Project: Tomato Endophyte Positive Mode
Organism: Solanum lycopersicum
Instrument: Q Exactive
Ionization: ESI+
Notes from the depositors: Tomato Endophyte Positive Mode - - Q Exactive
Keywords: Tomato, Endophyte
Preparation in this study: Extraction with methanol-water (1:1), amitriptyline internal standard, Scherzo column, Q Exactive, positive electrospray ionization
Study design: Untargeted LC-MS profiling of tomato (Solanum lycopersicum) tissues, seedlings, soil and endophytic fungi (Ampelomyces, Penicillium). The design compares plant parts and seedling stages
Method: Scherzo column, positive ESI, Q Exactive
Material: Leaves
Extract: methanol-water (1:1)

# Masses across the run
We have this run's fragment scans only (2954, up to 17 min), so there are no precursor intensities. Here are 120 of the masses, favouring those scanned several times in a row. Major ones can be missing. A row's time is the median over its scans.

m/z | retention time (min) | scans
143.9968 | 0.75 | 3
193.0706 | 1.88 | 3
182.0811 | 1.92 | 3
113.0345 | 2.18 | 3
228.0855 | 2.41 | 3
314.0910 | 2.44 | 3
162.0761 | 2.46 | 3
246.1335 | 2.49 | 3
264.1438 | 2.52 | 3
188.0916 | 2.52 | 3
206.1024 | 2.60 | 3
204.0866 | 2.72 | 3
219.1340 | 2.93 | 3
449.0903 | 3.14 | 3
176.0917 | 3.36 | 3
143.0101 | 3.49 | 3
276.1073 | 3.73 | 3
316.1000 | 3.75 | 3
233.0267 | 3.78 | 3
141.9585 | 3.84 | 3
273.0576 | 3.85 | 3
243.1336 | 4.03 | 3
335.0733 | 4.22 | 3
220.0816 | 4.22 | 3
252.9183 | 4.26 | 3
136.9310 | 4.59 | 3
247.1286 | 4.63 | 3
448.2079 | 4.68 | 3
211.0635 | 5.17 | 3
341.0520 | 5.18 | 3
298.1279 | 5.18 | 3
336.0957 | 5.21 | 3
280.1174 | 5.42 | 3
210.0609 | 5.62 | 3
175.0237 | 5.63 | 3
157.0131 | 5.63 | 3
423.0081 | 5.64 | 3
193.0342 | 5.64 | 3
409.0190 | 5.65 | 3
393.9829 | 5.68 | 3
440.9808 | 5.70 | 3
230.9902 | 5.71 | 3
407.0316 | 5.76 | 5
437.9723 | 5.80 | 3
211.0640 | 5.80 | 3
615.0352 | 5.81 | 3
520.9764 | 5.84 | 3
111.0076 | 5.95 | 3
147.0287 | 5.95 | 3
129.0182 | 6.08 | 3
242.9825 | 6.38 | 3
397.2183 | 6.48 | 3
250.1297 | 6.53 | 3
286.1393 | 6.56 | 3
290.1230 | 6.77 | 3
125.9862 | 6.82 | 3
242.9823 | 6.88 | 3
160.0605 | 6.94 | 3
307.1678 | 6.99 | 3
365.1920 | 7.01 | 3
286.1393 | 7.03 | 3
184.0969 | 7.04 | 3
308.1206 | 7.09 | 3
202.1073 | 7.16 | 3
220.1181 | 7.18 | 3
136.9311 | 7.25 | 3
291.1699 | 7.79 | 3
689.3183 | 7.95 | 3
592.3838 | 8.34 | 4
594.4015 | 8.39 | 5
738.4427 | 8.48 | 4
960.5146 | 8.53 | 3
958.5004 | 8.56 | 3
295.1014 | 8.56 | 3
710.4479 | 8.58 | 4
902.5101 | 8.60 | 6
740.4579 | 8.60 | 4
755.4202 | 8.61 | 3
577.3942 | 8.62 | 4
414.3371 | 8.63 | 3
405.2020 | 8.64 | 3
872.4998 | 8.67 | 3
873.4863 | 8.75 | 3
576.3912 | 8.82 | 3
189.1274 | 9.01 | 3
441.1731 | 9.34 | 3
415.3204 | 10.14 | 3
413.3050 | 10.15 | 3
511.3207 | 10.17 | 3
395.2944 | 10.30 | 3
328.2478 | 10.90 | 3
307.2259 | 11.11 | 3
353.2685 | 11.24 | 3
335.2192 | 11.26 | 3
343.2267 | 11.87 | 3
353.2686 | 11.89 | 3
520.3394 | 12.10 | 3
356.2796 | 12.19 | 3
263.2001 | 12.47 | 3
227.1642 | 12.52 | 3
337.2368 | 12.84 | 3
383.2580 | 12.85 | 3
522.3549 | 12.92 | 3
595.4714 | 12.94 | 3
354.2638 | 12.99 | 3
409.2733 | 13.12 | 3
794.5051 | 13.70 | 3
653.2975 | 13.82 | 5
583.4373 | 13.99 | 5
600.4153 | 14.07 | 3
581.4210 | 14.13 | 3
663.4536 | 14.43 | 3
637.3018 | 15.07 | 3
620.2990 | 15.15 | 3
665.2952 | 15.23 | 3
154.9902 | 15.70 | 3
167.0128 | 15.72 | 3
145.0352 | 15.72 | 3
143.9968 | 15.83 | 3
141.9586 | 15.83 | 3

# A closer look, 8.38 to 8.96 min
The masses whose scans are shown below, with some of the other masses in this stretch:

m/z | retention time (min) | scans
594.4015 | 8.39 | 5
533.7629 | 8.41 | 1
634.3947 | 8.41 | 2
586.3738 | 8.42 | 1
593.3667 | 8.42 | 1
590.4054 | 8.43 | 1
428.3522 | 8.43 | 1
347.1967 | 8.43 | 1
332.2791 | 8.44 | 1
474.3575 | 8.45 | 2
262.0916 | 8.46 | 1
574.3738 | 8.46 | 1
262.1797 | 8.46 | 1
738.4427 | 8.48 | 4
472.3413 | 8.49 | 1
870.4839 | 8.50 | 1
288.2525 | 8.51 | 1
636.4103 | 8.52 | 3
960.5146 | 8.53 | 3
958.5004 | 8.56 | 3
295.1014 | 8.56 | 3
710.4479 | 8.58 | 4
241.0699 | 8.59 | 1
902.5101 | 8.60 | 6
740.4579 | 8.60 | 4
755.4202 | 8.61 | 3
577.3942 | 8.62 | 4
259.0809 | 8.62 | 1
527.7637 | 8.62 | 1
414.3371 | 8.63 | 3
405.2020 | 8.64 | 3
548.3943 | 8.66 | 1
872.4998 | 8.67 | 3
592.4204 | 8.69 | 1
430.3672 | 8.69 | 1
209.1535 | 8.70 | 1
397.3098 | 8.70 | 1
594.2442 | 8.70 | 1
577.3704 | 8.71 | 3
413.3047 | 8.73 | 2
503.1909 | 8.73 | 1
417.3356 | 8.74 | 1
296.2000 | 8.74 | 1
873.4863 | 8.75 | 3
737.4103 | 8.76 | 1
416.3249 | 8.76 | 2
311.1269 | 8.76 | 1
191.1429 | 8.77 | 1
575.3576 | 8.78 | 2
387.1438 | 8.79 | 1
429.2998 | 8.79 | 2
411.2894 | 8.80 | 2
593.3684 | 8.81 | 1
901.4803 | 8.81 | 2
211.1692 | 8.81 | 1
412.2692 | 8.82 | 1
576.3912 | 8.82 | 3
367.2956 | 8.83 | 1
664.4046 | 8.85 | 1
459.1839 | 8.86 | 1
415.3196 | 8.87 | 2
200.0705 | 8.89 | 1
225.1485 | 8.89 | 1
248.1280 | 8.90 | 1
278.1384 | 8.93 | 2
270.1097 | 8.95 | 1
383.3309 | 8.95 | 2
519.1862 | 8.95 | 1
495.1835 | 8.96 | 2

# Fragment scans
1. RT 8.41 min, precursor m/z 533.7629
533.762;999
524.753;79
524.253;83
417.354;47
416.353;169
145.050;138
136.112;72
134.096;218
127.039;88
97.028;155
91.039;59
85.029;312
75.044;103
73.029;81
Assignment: By mass alone: 136.112 C9H14N+, 134.096 C9H12N+, 127.039 C6H7O3+, 97.028 C5H5O2+, 91.039 C3H7O3+, 85.029 C4H5O2+, 75.044 C3H7O2+, 73.029 C3H5O2+.

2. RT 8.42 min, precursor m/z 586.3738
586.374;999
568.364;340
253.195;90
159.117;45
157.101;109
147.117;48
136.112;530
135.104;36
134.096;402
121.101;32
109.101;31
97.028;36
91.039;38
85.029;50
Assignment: Composition C34H52NO7+; not identified further. Estimated probability 0.93. Likely class: Steroids and steroid derivatives.
Assigned peaks: 586.374 C34H52NO7+ precursor; 568.364 C34H50NO6+ (H2O lost); 253.195 C19H25+; 159.117 C12H15+; 157.101 C12H13+; 147.117 C11H15+; 136.112 C9H14N+; 134.096 C9H12N+; 121.101 C9H13+; 109.101 C8H13+; 97.028 C5H5O2+; 91.039 C3H7O3+; 85.029 C4H5O2+

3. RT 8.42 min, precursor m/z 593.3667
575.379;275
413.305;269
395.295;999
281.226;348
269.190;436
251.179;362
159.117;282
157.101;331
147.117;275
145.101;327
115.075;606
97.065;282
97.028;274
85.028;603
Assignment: Precursor loses C6H12O6 to 413.305. By mass alone: 159.117 C12H15+, 157.101 C12H13+, 147.117 C11H15+, 145.101 C11H13+, 115.075 C6H11O2+, 97.065 C6H9O+, 97.028 C5H5O2+, 85.028 C4H5O2+.

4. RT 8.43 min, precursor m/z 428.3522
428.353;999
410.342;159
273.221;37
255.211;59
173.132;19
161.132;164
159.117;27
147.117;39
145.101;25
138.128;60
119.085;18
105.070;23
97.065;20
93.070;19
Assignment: Likely formula C28H45NO2 ([M+H]+, ion C28H46NO2+). Estimated probability 0.77. Likely class: Steroids and steroid derivatives.
Assigned peaks: 428.353 C28H46NO2+ precursor; 410.342 C28H44NO+ (H2O lost); 273.221 C19H29O+; 255.211 C19H27+; 173.132 C13H17+; 161.132 C12H17+; 159.117 C12H15+; 147.117 C11H15+; 145.101 C11H13+; 138.128 C9H16N+; 119.085 C9H11+; 105.070 C8H9+; 97.065 C6H9O+; 93.070 C7H9+

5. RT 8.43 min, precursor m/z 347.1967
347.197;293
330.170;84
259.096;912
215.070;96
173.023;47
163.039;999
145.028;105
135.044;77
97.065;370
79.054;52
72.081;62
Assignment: Likely formula C19H26N2O4 ([M+H]+, ion C19H27N2O4+). Estimated probability 0.73.
Assigned peaks: 347.197 C19H27N2O4+ precursor; 330.170 C19H24NO4+ (NH3 lost); 259.096 C15H15O4+ (C4H12N2 lost); 215.070 C13H11O3+; 163.039 C9H7O3+; 145.028 C9H5O2+; 135.044 C8H7O2+; 97.065 C6H9O+; 79.054 C6H7+; 72.081 C4H10N+

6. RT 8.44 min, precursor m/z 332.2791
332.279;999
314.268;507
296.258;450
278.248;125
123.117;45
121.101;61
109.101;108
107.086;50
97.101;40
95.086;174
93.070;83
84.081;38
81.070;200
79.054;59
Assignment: Likely formula C18H37NO4 ([M+H]+, ion C18H38NO4+). Estimated probability 0.86.
Assigned peaks: 332.279 C18H38NO4+ precursor; 314.268 C18H36NO3+ (H2O lost); 296.258 C18H34NO2+ (2 H2O lost); 278.248 C18H32NO+ (3 H2O lost); 123.117 C9H15+; 121.101 C9H13+; 109.101 C8H13+; 107.086 C8H11+; 97.101 C7H13+; 95.086 C7H11+; 93.070 C7H9+; 84.081 C5H10N+; 81.070 C6H9+; 79.054 C6H7+

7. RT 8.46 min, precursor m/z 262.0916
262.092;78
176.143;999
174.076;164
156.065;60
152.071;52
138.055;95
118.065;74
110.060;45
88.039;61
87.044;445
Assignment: By mass alone: 156.065 C7H10NO3+, 152.071 C8H10NO2+, 138.055 C7H8NO2+, 88.039 C3H6NO2+, 87.044 C4H7O2+.

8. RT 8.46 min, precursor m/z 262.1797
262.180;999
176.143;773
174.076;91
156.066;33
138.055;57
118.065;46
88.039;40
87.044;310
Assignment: Composition C16H24NO2+; not identified further. Estimated probability 0.99.
Assigned peaks: 262.180 C16H24NO2+ precursor; 176.143 C12H18N+ (C4H6O2 lost); 138.055 C7H8NO2+; 118.065 C8H8N+; 88.039 C3H6NO2+; 87.044 C4H7O2+

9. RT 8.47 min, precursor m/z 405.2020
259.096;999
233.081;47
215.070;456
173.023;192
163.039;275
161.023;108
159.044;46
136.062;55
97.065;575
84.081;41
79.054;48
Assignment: Composition C21H29N2O6+; not identified further. Estimated probability 0.91.
Assigned peaks: 259.096 C15H15O4+; 233.081 C13H13O4+; 215.070 C13H11O3+; 163.039 C9H7O3+; 161.023 C9H5O3+; 159.044 C10H7O2+; 97.065 C6H9O+; 84.081 C5H10N+; 79.054 C6H7+

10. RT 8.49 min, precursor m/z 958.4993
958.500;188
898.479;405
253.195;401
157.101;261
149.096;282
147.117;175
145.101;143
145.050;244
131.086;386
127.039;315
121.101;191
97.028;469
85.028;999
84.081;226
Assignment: Likely formula C47H75NO19 ([M+H]+, ion C47H76NO19+). Estimated probability 0.83.
Candidates for C47H75NO19 [M+H]+, with the chance of each: CC(=O)OC1CC(C)CNC12OC1CC3C4CC=C5CC(OC6OC(CO)C(OC7OC(CO)C(O)C(O)C7OC7OC(CO)C(O)C(O)C7O)C(O)C6O)CCC5(C)C4CCC3(C)C1C2C (in silico) (0.12); not listed (0.88)
Assigned peaks: 958.500 C47H76NO19+ precursor; 898.479 C45H72NO17+ (C2H4O2 lost); 253.195 C19H25+; 157.101 C12H13+; 149.096 C10H13O+; 147.117 C11H15+; 145.101 C11H13+; 145.050 C6H9O4+; 131.086 C10H11+; 127.039 C6H7O3+; 121.101 C9H13+; 97.028 C5H5O2+; 85.028 C4H5O2+; 84.081 C5H10N+

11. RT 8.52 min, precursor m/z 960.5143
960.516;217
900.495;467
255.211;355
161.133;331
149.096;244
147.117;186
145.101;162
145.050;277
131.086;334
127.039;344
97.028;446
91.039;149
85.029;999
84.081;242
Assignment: Likely formula C47H77NO19 ([M+H]+, ion C47H78NO19+). Estimated probability 0.80. Likely class: Steroids and steroid derivatives.
Candidates for C47H77NO19 [M+H]+, with the chance of each: CC(=O)OC1CC(C)CNC12OC1CC3C4CCC5CC(OC6OC(CO)C(OC7OC(CO)C(O)C(O)C7OC7OC(CO)C(O)C(O)C7O)C(O)C6O)CCC5(C)C4CCC3(C)C1C2C (in silico) (0.12); CC(=O)OC1CC(C)CNC12OC1CC3C4CCC5CC(OC6OC(CO)C(O)C(OC7OC(CO)C(O)C(O)C7O)C6OC6OC(CO)C(O)C(O)C6O)CCC5(C)C4CCC3(C)C1C2C (in silico) (0.04); not listed (0.84)
Assigned peaks: 960.516 C47H78NO19+ precursor; 900.495 C45H74NO17+ (C2H4O2 lost); 255.211 C19H27+; 161.133 C12H17+; 149.096 C10H13O+; 147.117 C11H15+; 145.101 C11H13+; 145.050 C6H9O4+; 131.086 C10H11+; 127.039 C6H7O3+; 97.028 C5H5O2+; 91.039 C3H7O3+; 85.029 C4H5O2+; 84.081 C5H10N+

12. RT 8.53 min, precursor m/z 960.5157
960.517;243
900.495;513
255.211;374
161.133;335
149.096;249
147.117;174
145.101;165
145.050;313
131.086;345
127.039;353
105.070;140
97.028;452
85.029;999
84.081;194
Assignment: Likely formula C47H77NO19 ([M+H]+, ion C47H78NO19+). Estimated probability 0.80. Likely class: Steroids and steroid derivatives.
Candidates for C47H77NO19 [M+H]+, with the chance of each: CC(=O)OC1CC(C)CNC12OC1CC3C4CCC5CC(OC6OC(CO)C(OC7OC(CO)C(O)C(O)C7OC7OC(CO)C(O)C(O)C7O)C(O)C6O)CCC5(C)C4CCC3(C)C1C2C (in silico) (0.12); CC(=O)OC1CC(C)CNC12OC1CC3C4CCC5CC(OC6OC(CO)C(O)C(OC7OC(CO)C(O)C(O)C7O)C6OC6OC(CO)C(O)C(O)C6O)CCC5(C)C4CCC3(C)C1C2C (in silico) (0.04); not listed (0.84)
Assigned peaks: 960.517 C47H78NO19+ precursor; 900.495 C45H74NO17+ (C2H4O2 lost); 255.211 C19H27+; 161.133 C12H17+; 149.096 C10H13O+; 147.117 C11H15+; 145.101 C11H13+; 145.050 C6H9O4+; 131.086 C10H11+; 127.039 C6H7O3+; 105.070 C8H9+; 97.028 C5H5O2+; 85.029 C4H5O2+; 84.081 C5H10N+

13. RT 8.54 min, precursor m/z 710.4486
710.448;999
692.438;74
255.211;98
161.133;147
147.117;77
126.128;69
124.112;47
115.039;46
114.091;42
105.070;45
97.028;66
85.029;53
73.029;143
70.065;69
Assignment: Tentatively CC1CCC2(NC1)OC1CC3C4CCC5CC(OC6OC(CO)C(OC7OCC(O)C(O)C7O)C(O)C6O)CCC5(C)C4CCC3(C)C1C2C or a related isomer (C38H63NO11, [M+H]+). Estimated probability 0.51. Likely class: Steroids and steroid derivatives.
Candidates for C38H63NO11 [M+H]+, with the chance of each: CC1CCC2(NC1)OC1CC3C4CCC5CC(OC6OC(CO)C(OC7OCC(O)C(O)C7O)C(O)C6O)CCC5(C)C4CCC3(C)C1C2C (0.33); CC1CCC2(NC1)OC1CC3C4CCC5CC(OC6OC(CO)C(O)C(OC7OCC(O)C(O)C7O)C6O)CCC5(C)C4CCC3(C)C1C2C (0.04); CC1CCC2(NC1)OC1CC3C4CCC5CC(OC6OC(COC7OCC(O)C(O)C7O)C(O)C(O)C6O)CCC5(C)C4CCC3(C)C1C2C (0.03); not listed (0.60)
Assigned peaks: 710.448 C38H64NO11+ precursor; 692.438 C38H62NO10+ (H2O lost); 255.211 C19H27+; 161.133 C12H17+; 147.117 C11H15+; 126.128 C8H16N+; 124.112 C8H14N+; 115.039 C5H7O3+; 114.091 C6H12NO+; 105.070 C8H9+; 97.028 C5H5O2+; 85.029 C4H5O2+; 73.029 C3H5O2+; 70.065 C4H8N+

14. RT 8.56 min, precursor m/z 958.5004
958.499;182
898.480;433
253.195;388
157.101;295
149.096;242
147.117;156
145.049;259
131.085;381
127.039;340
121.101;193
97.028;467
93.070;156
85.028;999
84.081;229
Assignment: Likely formula C47H75NO19 ([M+H]+, ion C47H76NO19+). Estimated probability 0.83.
Candidates for C47H75NO19 [M+H]+, with the chance of each: CC(=O)OC1CC(C)CNC12OC1CC3C4CC=C5CC(OC6OC(CO)C(OC7OC(CO)C(O)C(O)C7OC7OC(CO)C(O)C(O)C7O)C(O)C6O)CCC5(C)C4CCC3(C)C1C2C (in silico) (0.12); not listed (0.88)
Assigned peaks: 958.499 C47H76NO19+ precursor; 898.480 C45H72NO17+ (C2H4O2 lost); 253.195 C19H25+; 157.101 C12H13+; 149.096 C10H13O+; 147.117 C11H15+; 145.049 C6H9O4+; 131.085 C10H11+; 127.039 C6H7O3+; 121.101 C9H13+; 97.028 C5H5O2+; 93.070 C7H9+; 85.028 C4H5O2+; 84.081 C5H10N+

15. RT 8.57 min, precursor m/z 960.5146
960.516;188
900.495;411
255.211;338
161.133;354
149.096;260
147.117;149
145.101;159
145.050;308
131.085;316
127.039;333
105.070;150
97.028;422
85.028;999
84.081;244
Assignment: Likely formula C47H77NO19 ([M+H]+, ion C47H78NO19+). Estimated probability 0.80. Likely class: Steroids and steroid derivatives.
Candidates for C47H77NO19 [M+H]+, with the chance of each: CC(=O)OC1CC(C)CNC12OC1CC3C4CCC5CC(OC6OC(CO)C(OC7OC(CO)C(O)C(O)C7OC7OC(CO)C(O)C(O)C7O)C(O)C6O)CCC5(C)C4CCC3(C)C1C2C (in silico) (0.12); CC(=O)OC1CC(C)CNC12OC1CC3C4CCC5CC(OC6OC(CO)C(O)C(OC7OC(CO)C(O)C(O)C7O)C6OC6OC(CO)C(O)C(O)C6O)CCC5(C)C4CCC3(C)C1C2C (in silico) (0.04); not listed (0.84)
Assigned peaks: 960.516 C47H78NO19+ precursor; 900.495 C45H74NO17+ (C2H4O2 lost); 255.211 C19H27+; 161.133 C12H17+; 149.096 C10H13O+; 147.117 C11H15+; 145.101 C11H13+; 145.050 C6H9O4+; 131.085 C10H11+; 127.039 C6H7O3+; 105.070 C8H9+; 97.028 C5H5O2+; 85.028 C4H5O2+; 84.081 C5H10N+

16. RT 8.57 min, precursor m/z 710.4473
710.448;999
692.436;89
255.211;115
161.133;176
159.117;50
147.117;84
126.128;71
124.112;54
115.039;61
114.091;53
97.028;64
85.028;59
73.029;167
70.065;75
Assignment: Tentatively CC1CCC2(NC1)OC1CC3C4CCC5CC(OC6OC(CO)C(OC7OCC(O)C(O)C7O)C(O)C6O)CCC5(C)C4CCC3(C)C1C2C or a related isomer (C38H63NO11, [M+H]+). Estimated probability 0.51.
Candidates for C38H63NO11 [M+H]+, with the chance of each: CC1CCC2(NC1)OC1CC3C4CCC5CC(OC6OC(CO)C(OC7OCC(O)C(O)C7O)C(O)C6O)CCC5(C)C4CCC3(C)C1C2C (0.33); CC1CCC2(NC1)OC1CC3C4CCC5CC(OC6OC(CO)C(O)C(OC7OCC(O)C(O)C7O)C6O)CCC5(C)C4CCC3(C)C1C2C (0.04); CC1CCC2(NC1)OC1CC3C4CCC5CC(OC6OC(COC7OCC(O)C(O)C7O)C(O)C(O)C6O)CCC5(C)C4CCC3(C)C1C2C (0.03); not listed (0.60)
Assigned peaks: 710.448 C38H64NO11+ precursor; 692.436 C38H62NO10+ (H2O lost); 255.211 C19H27+; 161.133 C12H17+; 159.117 C12H15+; 147.117 C11H15+; 126.128 C8H16N+; 124.112 C8H14N+; 115.039 C5H7O3+; 114.091 C6H12NO+; 97.028 C5H5O2+; 85.028 C4H5O2+; 73.029 C3H5O2+; 70.065 C4H8N+

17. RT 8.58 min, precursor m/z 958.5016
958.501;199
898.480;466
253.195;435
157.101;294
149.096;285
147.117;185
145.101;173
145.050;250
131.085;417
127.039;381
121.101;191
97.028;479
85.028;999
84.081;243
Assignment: Likely formula C47H75NO19 ([M+H]+, ion C47H76NO19+). Estimated probability 0.83. Likely class: Steroids and steroid derivatives.
Candidates for C47H75NO19 [M+H]+, with the chance of each: CC(=O)OC1CC(C)CNC12OC1CC3C4CC=C5CC(OC6OC(CO)C(OC7OC(CO)C(O)C(O)C7OC7OC(CO)C(O)C(O)C7O)C(O)C6O)CCC5(C)C4CCC3(C)C1C2C (in silico) (0.12); not listed (0.88)
Assigned peaks: 958.501 C47H76NO19+ precursor; 898.480 C45H72NO17+ (C2H4O2 lost); 253.195 C19H25+; 157.101 C12H13+; 149.096 C10H13O+; 147.117 C11H15+; 145.101 C11H13+; 145.050 C6H9O4+; 131.085 C10H11+; 127.039 C6H7O3+; 121.101 C9H13+; 97.028 C5H5O2+; 85.028 C4H5O2+; 84.081 C5H10N+

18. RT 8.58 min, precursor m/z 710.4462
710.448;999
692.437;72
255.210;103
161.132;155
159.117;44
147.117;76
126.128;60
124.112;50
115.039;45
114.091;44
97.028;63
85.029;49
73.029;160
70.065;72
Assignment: Tentatively CC1CCC2(NC1)OC1CC3C4CCC5CC(OC6OC(CO)C(OC7OCC(O)C(O)C7O)C(O)C6O)CCC5(C)C4CCC3(C)C1C2C or a related isomer (C38H63NO11, [M+H]+). Estimated probability 0.51.
Candidates for C38H63NO11 [M+H]+, with the chance of each: CC1CCC2(NC1)OC1CC3C4CCC5CC(OC6OC(CO)C(OC7OCC(O)C(O)C7O)C(O)C6O)CCC5(C)C4CCC3(C)C1C2C (0.33); CC1CCC2(NC1)OC1CC3C4CCC5CC(OC6OC(CO)C(O)C(OC7OCC(O)C(O)C7O)C6O)CCC5(C)C4CCC3(C)C1C2C (0.04); CC1CCC2(NC1)OC1CC3C4CCC5CC(OC6OC(COC7OCC(O)C(O)C7O)C(O)C(O)C6O)CCC5(C)C4CCC3(C)C1C2C (0.03); not listed (0.60)
Assigned peaks: 710.448 C38H64NO11+ precursor; 692.437 C38H62NO10+ (H2O lost); 255.210 C19H27+; 161.132 C12H17+; 159.117 C12H15+; 147.117 C11H15+; 126.128 C8H16N+; 124.112 C8H14N+; 115.039 C5H7O3+; 114.091 C6H12NO+; 97.028 C5H5O2+; 85.029 C4H5O2+; 73.029 C3H5O2+; 70.065 C4H8N+

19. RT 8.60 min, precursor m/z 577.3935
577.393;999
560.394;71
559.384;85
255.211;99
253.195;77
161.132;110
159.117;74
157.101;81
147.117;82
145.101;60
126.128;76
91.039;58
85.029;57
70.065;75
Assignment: Likely formula C33H53NO7 ([M+H]+, ion C33H54NO7+). The selected precursor is its M+1 isotope peak. Estimated probability 0.82.

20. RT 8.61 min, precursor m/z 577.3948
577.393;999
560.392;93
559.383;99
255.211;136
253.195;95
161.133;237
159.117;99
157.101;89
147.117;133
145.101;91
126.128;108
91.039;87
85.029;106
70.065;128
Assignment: Likely formula C33H53NO7 ([M+H]+, ion C33H54NO7+). The selected precursor is its M+1 isotope peak. Estimated probability 0.77.

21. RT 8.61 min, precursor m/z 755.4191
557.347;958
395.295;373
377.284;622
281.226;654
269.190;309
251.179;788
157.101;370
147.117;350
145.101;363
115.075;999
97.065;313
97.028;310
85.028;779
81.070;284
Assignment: Composition C39H63O14+; not identified further. Estimated probability 1.00. Likely class: Steroids and steroid derivatives.
Assigned peaks: 557.347 C33H49O7+; 395.295 C27H39O2+; 377.284 C27H37O+; 281.226 C21H29+; 269.190 C19H25O+; 251.179 C19H23+; 157.101 C12H13+; 147.117 C11H15+; 145.101 C11H13+; 115.075 C6H11O2+; 97.065 C6H9O+; 97.028 C5H5O2+; 85.028 C4H5O2+; 81.070 C6H9+

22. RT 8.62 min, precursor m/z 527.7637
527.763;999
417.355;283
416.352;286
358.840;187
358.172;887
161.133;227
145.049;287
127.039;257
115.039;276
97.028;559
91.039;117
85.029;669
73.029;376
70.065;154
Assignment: By mass alone: 161.133 C12H17+, 127.039 C6H7O3+, 115.039 C5H7O3+, 97.028 C5H5O2+, 91.039 C3H7O3+, 85.029 C4H5O2+, 73.029 C3H5O2+, 70.065 C4H8N+. Often a marker: 70.065 (proline immonium); isomers are possible.

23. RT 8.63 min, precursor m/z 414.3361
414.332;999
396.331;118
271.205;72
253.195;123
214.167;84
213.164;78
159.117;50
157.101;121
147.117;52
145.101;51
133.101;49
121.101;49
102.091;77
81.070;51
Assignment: By mass alone: 159.117 C12H15+, 157.101 C12H13+, 147.117 C11H15+, 145.101 C11H13+, 133.101 C10H13+, 121.101 C9H13+, 102.091 C5H12NO+, 81.070 C6H9+.

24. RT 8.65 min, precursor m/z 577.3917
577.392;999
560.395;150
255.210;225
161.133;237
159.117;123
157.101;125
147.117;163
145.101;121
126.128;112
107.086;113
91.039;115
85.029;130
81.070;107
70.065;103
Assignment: Tentatively 3beta-{O-glucopyranosyloxy}-22alphaN-spirosol-5-ene, CC1CCC2(NC1)OC1CC3C4CC=C5CC(OC6OC(CO)C(O)C(O)C6O)CCC5(C)C4CCC3(C)C1C2C or a related isomer (C33H53NO7, [M+H]+). Estimated probability 0.51. Likely class: Steroids and steroid derivatives. The selected precursor is its M+1 isotope peak.

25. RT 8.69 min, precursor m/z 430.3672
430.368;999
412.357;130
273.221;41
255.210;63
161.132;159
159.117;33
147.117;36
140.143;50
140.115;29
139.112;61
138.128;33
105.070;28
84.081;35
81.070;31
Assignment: Likely formula C28H47NO2 ([M+H]+, ion C28H48NO2+). Estimated probability 0.96.
Candidates for C28H47NO2 [M+H]+, with the chance of each: 28-Methylspirosolan-3-ol, CC1CCC2(OC3CC4C5CCC6CC(O)CCC6(C)C5CCC4(C)C3C2C)N(C)C1 (0.23); COC1CCC2(C)C(CCC3C2CCC2(C)C3CC3OC4(CCC(C)CN4)C(C)C32)C1 (0.10); CCC1C2C(CC3C4CCC5CC(O)CCC5(C)C4CCC32C)OC12CCC(C)CN2 (0.08); not listed (0.59)
Assigned peaks: 430.368 C28H48NO2+ precursor; 412.357 C28H46NO+ (H2O lost); 273.221 C19H29O+; 255.210 C19H27+; 161.132 C12H17+; 159.117 C12H15+; 147.117 C11H15+; 140.143 C9H18N+; 139.112 C9H15O+; 138.128 C9H16N+; 105.070 C8H9+; 84.081 C5H10N+; 81.070 C6H9+

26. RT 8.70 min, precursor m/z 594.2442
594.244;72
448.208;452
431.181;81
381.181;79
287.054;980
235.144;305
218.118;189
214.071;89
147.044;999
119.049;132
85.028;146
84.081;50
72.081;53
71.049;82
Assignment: Ion formula probably C31H36N3O9+. Estimated probability 0.57.
Assigned peaks: 594.244 C31H36N3O9+ precursor; 448.208 C22H30N3O7+; 431.181 C22H27N2O7+; 381.181 C22H25N2O4+; 287.054 C15H11O6+; 235.144 C13H19N2O2+; 218.118 C13H16NO2+; 214.071 C9H12NO5+; 147.044 C9H7O2+; 119.049 C8H7O+; 85.028 C4H5O2+; 84.081 C5H10N+; 72.081 C4H10N+; 71.049 C4H7O+

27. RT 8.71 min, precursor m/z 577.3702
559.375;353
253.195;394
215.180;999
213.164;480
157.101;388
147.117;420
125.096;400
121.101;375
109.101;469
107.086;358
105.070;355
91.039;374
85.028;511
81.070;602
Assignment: By mass alone: 157.101 C12H13+, 147.117 C11H15+, 125.096 C8H13O+, 121.101 C9H13+, 109.101 C8H13+, 107.086 C8H11+, 105.070 C8H9+, 91.039 C3H7O3+, 85.028 C4H5O2+, 81.070 C6H9+. Formula candidates: C28H53N2O10+ 0.12.

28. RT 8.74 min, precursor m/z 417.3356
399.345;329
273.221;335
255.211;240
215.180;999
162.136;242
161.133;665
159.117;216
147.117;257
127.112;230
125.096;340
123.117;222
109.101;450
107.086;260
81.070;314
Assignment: By mass alone: 161.133 C12H17+, 159.117 C12H15+, 147.117 C11H15+, 127.112 C8H15O+, 125.096 C8H13O+, 123.117 C9H15+, 109.101 C8H13+, 107.086 C8H11+, 81.070 C6H9+.

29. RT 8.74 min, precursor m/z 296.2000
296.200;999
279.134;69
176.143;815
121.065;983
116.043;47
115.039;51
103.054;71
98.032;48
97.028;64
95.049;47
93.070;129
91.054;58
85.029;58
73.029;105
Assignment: Composition C20H26NO+; not identified further. Estimated probability 0.99.
Assigned peaks: 296.200 C20H26NO+ precursor; 176.143 C12H18N+; 121.065 C8H9O+; 103.054 C8H7+; 95.049 C6H7O+; 93.070 C7H9+; 91.054 C7H7+

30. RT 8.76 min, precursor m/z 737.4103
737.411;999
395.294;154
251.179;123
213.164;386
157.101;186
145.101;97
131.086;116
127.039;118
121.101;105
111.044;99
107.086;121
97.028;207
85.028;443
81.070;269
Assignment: Tentatively CC1CCC2(OC1)OC1CC3C4CC=C5CC(OC6OC(CO)C(OC7OC(CO)C(O)C(O)C7O)C(O)C6O)CCC5(C)C4CCC3(C)C1(O)C2C or a related isomer (C39H62O14, [M+H-H2O]+). Estimated probability 0.50.
Assigned peaks: 737.411 C39H61O13+ precursor; 395.294 C27H39O2+; 251.179 C19H23+; 213.164 C16H21+; 157.101 C12H13+; 145.101 C11H13+; 131.086 C10H11+; 127.039 C6H7O3+; 121.101 C9H13+; 111.044 C6H7O2+; 107.086 C8H11+; 97.028 C5H5O2+; 85.028 C4H5O2+; 81.070 C6H9+

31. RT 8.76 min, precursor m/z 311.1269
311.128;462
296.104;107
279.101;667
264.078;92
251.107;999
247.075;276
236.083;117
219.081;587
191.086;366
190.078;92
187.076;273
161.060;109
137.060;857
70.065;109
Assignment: Precursor loses CH4O to 279.101, C2H4O2 to 251.107. By mass alone: 70.065 C4H8N+. Formula candidates: C14H20ClN4O2+ 0.11.

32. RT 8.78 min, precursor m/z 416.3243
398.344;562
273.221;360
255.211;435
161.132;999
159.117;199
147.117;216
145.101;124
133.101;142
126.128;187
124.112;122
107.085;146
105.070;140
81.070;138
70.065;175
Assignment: By mass alone: 161.132 C12H17+, 159.117 C12H15+, 147.117 C11H15+, 145.101 C11H13+, 133.101 C10H13+, 126.128 C8H16N+, 124.112 C8H14N+, 107.085 C8H11+, 105.070 C8H9+, 81.070 C6H9+, 70.065 C4H8N+. Often a marker: 70.065 (proline immonium); isomers are possible.

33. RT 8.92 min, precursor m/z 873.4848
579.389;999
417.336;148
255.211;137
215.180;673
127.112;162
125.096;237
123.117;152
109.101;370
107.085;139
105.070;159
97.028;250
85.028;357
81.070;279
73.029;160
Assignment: By mass alone: 127.112 C8H15O+, 125.096 C8H13O+, 123.117 C9H15+, 109.101 C8H13+, 107.085 C8H11+, 105.070 C8H9+, 97.028 C5H5O2+, 85.028 C4H5O2+, 81.070 C6H9+, 73.029 C3H5O2+.

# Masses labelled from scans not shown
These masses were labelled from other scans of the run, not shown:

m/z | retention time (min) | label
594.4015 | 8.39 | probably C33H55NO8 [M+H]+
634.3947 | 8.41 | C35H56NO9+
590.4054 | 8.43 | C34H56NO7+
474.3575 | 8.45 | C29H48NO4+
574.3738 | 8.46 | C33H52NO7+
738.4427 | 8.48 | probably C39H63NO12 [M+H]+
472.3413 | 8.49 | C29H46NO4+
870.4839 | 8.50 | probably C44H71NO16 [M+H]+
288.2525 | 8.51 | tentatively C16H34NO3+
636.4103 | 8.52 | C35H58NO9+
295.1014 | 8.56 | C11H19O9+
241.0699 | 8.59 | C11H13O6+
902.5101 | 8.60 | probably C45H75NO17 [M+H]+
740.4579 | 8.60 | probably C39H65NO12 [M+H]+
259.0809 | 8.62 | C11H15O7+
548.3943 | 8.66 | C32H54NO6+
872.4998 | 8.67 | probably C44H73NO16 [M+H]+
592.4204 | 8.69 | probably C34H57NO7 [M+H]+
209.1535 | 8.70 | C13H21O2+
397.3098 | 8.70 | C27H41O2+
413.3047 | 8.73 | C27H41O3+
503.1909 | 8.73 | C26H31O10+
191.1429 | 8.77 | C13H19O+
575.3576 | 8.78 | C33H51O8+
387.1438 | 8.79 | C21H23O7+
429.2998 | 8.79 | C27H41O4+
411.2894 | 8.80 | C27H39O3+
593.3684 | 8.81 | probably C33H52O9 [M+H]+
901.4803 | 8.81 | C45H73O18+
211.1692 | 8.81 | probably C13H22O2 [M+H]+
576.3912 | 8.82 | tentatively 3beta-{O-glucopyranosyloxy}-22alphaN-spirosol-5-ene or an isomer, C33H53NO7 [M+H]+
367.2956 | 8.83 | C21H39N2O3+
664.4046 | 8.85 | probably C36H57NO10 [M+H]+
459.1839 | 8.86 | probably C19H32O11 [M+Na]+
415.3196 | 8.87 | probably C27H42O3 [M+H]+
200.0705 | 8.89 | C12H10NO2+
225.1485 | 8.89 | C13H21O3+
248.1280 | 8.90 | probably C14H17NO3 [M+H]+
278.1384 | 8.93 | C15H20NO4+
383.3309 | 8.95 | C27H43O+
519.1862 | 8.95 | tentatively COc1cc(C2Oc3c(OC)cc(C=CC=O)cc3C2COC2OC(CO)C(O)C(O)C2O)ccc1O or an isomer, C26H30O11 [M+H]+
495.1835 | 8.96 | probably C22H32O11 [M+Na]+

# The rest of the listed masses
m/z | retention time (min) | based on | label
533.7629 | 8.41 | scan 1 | not assigned
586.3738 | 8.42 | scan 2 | C34H52NO7+
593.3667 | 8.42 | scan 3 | not assigned
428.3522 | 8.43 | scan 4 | probably C28H45NO2 [M+H]+
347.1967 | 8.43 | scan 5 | probably C19H26N2O4 [M+H]+
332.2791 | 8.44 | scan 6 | probably C18H37NO4 [M+H]+
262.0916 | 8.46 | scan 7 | not assigned
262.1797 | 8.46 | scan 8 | C16H24NO2+
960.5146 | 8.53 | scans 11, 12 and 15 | probably C47H77NO19 [M+H]+
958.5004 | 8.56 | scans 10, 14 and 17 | probably C47H75NO19 [M+H]+
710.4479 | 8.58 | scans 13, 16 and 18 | tentatively CC1CCC2(NC1)OC1CC3C4CCC5CC(OC6OC(CO)C(OC7OCC(O)C(O)C7O)C(O)C6O)CCC5(C)C4CCC3(C)C1C2C or an isomer, C38H63NO11 [M+H]+
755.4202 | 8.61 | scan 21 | C39H63O14+
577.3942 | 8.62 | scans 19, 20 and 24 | perhaps an isotope peak of C33H54NO7+
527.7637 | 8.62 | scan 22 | not assigned
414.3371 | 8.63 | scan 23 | not assigned
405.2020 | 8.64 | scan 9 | C21H29N2O6+
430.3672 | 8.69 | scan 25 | probably C28H47NO2 [M+H]+
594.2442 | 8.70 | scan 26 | tentatively C31H36N3O9+
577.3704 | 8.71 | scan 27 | not assigned
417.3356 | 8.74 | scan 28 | not assigned
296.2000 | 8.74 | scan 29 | C20H26NO+
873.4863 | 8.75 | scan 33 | not assigned
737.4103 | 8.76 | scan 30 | tentatively CC1CCC2(OC1)OC1CC3C4CC=C5CC(OC6OC(CO)C(OC7OC(CO)C(O)C(O)C7O)C(O)C6O)CCC5(C)C4CCC3(C)C1(O)C2C or an isomer, C39H62O14 [M+H-H2O]+
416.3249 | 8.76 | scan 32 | not assigned
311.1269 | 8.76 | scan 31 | not assigned
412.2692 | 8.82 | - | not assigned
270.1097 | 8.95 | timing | probably [M+Na]+ of the molecule that gives 248.1280 (C14H17NO3)

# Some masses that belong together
- At 8.90 min, 2 masses probably come from one molecule, C14H17NO3: 248.1280 [M+H]+ and 270.1097 [M+Na]+.